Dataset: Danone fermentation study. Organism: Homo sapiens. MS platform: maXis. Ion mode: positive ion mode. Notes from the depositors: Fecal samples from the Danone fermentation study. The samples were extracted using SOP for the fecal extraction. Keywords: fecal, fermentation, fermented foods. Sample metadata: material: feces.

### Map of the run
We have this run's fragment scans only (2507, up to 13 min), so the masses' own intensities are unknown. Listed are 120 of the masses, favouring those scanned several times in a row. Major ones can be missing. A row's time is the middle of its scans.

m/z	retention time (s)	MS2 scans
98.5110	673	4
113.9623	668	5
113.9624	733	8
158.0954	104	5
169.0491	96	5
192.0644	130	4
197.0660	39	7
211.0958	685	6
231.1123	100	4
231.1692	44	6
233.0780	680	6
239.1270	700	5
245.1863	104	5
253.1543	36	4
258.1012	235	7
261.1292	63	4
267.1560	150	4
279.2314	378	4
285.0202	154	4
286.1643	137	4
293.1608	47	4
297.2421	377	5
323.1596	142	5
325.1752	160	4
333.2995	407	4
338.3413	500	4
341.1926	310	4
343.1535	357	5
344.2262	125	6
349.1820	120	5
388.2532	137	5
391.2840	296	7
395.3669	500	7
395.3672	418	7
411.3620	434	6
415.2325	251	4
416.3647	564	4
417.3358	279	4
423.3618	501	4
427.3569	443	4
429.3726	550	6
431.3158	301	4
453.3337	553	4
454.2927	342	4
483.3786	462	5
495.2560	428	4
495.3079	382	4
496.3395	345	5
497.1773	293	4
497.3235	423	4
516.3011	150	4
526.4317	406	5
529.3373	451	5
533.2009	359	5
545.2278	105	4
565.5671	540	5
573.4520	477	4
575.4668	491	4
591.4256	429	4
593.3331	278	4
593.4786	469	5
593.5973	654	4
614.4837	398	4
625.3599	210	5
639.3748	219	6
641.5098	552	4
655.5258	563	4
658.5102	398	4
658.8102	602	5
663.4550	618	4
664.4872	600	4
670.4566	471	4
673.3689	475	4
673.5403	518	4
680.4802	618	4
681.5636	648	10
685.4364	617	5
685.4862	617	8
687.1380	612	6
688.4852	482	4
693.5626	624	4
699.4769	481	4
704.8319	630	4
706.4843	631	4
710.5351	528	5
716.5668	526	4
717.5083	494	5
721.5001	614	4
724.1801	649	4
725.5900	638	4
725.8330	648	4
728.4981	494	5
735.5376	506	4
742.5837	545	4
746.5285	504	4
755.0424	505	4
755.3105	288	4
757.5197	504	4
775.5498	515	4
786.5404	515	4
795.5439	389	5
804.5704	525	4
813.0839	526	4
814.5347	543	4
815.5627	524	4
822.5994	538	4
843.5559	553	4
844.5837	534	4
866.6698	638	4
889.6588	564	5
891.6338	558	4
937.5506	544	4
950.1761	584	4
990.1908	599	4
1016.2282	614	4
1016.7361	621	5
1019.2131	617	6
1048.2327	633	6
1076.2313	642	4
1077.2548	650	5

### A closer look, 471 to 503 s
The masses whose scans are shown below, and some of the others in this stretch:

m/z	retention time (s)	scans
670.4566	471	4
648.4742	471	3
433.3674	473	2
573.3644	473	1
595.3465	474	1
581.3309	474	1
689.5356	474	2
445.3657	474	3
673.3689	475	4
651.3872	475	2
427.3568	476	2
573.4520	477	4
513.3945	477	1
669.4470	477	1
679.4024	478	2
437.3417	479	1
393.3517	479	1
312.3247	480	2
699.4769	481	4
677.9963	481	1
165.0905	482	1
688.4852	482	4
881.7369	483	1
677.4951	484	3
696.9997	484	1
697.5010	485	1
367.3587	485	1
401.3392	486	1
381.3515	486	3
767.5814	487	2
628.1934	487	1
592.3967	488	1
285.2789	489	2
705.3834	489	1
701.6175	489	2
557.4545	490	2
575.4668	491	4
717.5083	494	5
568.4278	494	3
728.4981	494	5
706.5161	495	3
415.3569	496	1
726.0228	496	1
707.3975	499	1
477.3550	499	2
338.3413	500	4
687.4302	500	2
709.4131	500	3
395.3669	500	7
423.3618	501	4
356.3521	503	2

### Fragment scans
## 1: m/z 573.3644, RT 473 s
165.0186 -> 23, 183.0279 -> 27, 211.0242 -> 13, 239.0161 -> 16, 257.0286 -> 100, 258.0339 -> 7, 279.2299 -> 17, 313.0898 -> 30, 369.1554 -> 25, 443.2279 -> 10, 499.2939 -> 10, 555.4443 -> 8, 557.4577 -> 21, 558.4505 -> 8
No formula scored well. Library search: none.

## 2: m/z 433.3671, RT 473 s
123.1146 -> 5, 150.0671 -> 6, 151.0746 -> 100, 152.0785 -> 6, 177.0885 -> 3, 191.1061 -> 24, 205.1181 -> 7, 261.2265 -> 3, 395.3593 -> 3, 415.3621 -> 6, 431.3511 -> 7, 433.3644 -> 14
Ranked ion formulas (unconfirmed): C28H49O3+, score 0.77. The first would be C28H48O3 as [M+H]+. If C28H49O3+: assigned product ions: 191.1061 C12H15O2+, 151.0746 C9H11O2+. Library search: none.

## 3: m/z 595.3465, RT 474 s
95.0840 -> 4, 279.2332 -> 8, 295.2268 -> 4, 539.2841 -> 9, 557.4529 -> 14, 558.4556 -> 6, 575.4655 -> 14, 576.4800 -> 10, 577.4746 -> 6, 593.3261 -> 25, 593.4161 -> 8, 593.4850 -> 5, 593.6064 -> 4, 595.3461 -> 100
No formula scored well. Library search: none.

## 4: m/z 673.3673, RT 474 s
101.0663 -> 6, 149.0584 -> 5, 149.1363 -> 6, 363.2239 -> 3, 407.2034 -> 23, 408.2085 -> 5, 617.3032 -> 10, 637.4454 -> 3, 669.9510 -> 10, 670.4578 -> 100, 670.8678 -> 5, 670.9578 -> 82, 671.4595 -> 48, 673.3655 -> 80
Tentative composition C39H54NaO8+. This ion alone may not settle the call. Some main peaks are unassigned, so the spectrum may be mixed.

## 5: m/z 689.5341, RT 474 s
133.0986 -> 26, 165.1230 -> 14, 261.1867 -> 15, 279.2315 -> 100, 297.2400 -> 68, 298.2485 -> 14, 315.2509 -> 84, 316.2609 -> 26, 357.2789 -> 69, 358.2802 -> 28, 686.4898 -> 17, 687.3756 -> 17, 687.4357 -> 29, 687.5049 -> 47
No formula scored well. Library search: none.

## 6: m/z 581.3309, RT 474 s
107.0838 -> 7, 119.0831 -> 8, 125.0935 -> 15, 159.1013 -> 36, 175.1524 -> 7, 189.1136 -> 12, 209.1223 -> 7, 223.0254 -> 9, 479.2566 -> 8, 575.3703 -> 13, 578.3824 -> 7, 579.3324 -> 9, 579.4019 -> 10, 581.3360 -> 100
By mass alone: 159.1013 C8H15O3+. No formula scored well. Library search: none.

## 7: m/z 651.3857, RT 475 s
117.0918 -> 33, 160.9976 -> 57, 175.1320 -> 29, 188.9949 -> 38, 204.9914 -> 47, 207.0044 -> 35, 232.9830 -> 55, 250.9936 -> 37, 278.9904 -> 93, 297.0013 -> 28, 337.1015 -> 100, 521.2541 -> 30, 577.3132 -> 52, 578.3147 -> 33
Tentative composition C39H55O8+. This scan alone may not settle the call. Some main peaks are unassigned, so the spectrum may be mixed.

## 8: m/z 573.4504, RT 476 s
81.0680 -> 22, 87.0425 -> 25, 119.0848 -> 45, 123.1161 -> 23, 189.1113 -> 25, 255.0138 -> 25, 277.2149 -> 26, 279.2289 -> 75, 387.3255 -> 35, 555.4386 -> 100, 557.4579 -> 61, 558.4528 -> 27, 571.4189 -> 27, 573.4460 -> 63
The ion is C36H61O5+.

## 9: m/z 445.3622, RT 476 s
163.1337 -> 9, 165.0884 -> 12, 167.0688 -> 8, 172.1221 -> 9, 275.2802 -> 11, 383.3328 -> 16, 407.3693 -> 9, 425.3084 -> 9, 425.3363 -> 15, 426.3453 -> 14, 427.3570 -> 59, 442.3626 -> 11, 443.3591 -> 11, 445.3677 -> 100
No formula scored well. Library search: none.

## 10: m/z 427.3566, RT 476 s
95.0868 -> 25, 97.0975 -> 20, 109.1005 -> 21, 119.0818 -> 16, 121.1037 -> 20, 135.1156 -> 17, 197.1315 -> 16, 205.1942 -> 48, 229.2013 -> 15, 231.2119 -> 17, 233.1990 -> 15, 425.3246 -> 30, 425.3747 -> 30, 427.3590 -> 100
By mass alone: 135.1156 C10H15+, 109.1005 C8H13+. No formula scored well. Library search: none.

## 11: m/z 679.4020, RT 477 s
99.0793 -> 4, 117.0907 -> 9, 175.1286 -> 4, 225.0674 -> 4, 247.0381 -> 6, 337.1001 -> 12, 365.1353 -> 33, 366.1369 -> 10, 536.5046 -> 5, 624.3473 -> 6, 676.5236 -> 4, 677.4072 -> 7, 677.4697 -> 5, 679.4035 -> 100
Tentative composition C37H59O11+. This scan alone may not settle the call.

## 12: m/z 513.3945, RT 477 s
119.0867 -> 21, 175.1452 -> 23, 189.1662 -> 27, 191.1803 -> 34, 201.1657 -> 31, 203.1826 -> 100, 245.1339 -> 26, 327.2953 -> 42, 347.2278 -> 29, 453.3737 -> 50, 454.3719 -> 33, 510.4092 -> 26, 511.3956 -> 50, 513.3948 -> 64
No formula scored well. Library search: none.

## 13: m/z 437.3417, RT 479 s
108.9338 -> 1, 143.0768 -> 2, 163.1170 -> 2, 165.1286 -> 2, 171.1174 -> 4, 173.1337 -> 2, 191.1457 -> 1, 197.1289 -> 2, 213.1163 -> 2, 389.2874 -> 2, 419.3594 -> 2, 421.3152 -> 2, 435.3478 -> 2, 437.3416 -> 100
Tentative composition C30H45O2+. This scan alone may not settle the call.

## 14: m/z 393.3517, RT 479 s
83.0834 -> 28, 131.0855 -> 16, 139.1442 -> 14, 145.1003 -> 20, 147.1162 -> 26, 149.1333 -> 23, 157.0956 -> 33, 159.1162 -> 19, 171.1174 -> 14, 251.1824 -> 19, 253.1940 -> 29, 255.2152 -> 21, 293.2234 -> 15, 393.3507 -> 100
Tentative composition C29H45+. This scan alone may not settle the call.

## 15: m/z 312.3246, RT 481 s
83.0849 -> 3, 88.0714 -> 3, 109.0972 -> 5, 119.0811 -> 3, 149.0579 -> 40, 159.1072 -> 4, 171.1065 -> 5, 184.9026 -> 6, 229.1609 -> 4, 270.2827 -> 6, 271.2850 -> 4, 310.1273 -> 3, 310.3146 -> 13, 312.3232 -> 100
The ion is C20H42NO+. This scan alone may not settle the call.

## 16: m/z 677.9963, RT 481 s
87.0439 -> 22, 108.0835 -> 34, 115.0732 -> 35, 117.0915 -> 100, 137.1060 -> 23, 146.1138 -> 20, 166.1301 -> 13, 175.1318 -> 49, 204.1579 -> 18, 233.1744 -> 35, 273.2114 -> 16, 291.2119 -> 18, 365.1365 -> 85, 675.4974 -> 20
By mass alone: 137.1060 C8H13N2+, 87.0439 C4H7O2+. No formula scored well. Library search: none.

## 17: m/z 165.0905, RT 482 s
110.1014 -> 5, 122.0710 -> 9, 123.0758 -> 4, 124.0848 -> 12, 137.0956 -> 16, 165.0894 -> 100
C10H13O2+; most likely C10H12O2 as [M+H]+. No structure assigned. Estimated probability 0.80.
Peaks:
  122.0710 C8H10O+•
  137.0956 C9H13O+ loss of CO
  165.0894 C10H13O2+ precursor
Structure candidates for C10H12O2 [M+H]+, most likely first:
  2-pentylidenecyclopent-4-ene-1,3-dione, CCCCC=C1C(=O)C=CC1=O 0.25
  4-methyl-2-(2-methylpropylidene)cyclopent-4-ene-1,3-dione, CC1=CC(=O)C(=CC(C)C)C1=O 0.08
  2-ethylidene-4-propan-2-ylcyclopent-4-ene-1,3-dione, CC=C1C(=O)C=C(C(C)C)C1=O 0.04
  none of these 0.63

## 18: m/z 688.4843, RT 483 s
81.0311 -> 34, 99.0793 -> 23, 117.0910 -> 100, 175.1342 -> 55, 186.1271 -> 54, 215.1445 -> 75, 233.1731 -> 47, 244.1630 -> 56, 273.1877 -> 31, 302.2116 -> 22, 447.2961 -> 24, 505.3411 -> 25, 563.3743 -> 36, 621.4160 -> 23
By mass alone: 117.0910 C6H13O2+. No formula scored well. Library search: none.

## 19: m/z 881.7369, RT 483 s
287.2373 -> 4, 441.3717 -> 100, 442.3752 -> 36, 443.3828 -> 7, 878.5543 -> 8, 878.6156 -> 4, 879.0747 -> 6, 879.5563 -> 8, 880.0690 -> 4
Tentative composition C60H97O4+. This scan alone may not settle the call. Estimated probability 0.83.
Peaks:
  441.3717 C30H49O2+

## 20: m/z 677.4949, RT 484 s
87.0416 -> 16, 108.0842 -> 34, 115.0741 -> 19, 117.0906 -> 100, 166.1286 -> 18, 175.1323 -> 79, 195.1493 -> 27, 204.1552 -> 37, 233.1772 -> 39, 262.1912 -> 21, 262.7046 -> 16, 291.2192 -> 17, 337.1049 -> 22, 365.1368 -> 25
Tentative composition C40H69O8+. This scan alone may not settle the call.

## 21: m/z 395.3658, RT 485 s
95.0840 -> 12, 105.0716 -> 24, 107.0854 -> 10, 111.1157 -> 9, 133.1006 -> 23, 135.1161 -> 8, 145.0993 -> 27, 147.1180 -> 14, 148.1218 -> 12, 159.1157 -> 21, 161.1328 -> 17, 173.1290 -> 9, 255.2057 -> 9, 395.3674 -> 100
The ion is C29H47+. This scan alone may not settle the call.

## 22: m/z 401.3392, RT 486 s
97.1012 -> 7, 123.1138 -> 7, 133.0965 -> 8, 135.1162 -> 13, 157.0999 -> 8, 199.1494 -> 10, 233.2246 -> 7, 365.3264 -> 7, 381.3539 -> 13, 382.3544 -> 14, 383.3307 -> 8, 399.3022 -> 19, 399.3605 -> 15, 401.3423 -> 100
By mass alone: 157.0999 C12H13+, 135.1162 C10H15+, 133.0965 C5H13N2O2+, 97.1012 C7H13+. No formula scored well. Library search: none.

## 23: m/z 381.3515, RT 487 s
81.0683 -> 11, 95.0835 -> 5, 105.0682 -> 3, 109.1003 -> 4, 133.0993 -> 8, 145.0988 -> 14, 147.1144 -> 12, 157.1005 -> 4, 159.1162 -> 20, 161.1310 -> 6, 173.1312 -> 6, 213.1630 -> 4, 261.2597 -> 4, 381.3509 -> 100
Tentative composition C28H45+. This scan alone may not settle the call.

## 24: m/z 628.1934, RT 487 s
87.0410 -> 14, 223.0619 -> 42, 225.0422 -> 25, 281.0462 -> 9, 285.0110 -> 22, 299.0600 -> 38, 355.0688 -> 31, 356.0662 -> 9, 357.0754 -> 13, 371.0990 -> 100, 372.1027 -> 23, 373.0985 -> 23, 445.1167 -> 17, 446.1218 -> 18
Likely siloxane background ion. Estimated probability 0.95.

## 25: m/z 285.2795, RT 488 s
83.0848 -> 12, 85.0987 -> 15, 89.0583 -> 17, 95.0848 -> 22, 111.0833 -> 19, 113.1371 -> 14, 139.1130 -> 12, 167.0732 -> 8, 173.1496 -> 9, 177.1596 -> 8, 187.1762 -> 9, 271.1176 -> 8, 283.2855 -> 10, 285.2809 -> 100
By mass alone: 83.0848 C6H11+. No formula scored well. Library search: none.

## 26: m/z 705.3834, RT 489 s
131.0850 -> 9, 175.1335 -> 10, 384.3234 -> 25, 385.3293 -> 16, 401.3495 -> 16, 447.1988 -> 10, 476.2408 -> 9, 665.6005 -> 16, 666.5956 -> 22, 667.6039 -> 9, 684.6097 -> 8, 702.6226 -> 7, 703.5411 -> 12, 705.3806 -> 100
Tentative composition C36H58NaO12+. This scan alone may not settle the call.

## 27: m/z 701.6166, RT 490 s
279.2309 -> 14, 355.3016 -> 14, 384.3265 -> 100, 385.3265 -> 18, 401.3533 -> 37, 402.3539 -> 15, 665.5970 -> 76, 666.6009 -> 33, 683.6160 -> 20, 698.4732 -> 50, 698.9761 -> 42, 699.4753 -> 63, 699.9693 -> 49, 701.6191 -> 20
Tentative composition C44H81N2O4+.

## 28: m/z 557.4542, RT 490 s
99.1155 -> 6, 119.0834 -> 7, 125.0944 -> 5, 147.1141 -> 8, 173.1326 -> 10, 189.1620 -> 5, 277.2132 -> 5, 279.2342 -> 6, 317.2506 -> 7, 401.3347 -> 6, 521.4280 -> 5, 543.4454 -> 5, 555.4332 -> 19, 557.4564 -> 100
Tentative composition C36H61O4+. This scan alone may not settle the call.

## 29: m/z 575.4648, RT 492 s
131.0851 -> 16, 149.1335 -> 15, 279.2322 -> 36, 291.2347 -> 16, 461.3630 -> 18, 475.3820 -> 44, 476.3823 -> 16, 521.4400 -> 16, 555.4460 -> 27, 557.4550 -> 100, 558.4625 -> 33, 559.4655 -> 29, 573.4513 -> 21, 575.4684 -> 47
Tentative composition C36H63O5+. This scan alone may not settle the call.

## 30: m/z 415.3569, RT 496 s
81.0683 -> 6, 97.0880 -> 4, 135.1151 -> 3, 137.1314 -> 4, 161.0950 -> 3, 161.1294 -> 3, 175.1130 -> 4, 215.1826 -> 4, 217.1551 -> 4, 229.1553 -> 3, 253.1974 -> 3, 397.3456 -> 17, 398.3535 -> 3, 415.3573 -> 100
The ion is C28H47O2+.

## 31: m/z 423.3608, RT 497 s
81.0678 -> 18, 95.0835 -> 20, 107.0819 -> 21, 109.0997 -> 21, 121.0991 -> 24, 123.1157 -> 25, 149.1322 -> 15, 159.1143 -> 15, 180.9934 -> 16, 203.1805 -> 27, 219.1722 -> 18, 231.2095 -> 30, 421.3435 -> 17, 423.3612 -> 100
Tentative composition C30H47O+.

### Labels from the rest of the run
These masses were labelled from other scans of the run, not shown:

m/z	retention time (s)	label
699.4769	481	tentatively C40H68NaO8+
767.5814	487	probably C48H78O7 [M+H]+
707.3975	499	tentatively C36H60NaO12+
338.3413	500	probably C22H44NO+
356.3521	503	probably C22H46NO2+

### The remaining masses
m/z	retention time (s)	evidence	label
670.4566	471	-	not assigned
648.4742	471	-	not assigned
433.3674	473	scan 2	not assigned
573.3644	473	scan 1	not assigned
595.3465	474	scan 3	not assigned
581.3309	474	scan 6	not assigned
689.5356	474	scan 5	not assigned
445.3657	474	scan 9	not assigned
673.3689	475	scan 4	tentatively C39H54NaO8+ (the spectrum may be mixed)
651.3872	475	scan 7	tentatively C39H55O8+ (the spectrum may be mixed)
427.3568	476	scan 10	not assigned
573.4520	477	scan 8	probably C36H61O5+
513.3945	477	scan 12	not assigned
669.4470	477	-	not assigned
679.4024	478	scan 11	tentatively C37H59O11+
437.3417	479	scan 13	tentatively C30H45O2+
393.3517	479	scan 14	tentatively C29H45+
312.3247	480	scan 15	probably C20H42NO+
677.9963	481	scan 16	not assigned
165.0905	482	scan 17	probably C10H12O2 [M+H]+
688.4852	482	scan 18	not assigned
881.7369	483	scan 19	tentatively C60H97O4+
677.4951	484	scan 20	tentatively C40H69O8+
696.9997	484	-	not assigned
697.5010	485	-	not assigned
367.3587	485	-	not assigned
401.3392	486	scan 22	not assigned
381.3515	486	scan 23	tentatively C28H45+
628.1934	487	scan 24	probably a siloxane background ion
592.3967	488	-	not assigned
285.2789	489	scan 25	not assigned
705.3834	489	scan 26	tentatively C36H58NaO12+
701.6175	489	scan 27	tentatively C44H81N2O4+
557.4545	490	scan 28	tentatively C36H61O4+
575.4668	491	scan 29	tentatively C36H63O5+
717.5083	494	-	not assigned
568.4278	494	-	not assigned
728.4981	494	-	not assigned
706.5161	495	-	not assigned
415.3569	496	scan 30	probably C28H47O2+
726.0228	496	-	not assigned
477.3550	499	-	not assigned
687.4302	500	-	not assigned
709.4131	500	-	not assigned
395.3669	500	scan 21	probably C29H47+
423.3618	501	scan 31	tentatively C30H47O+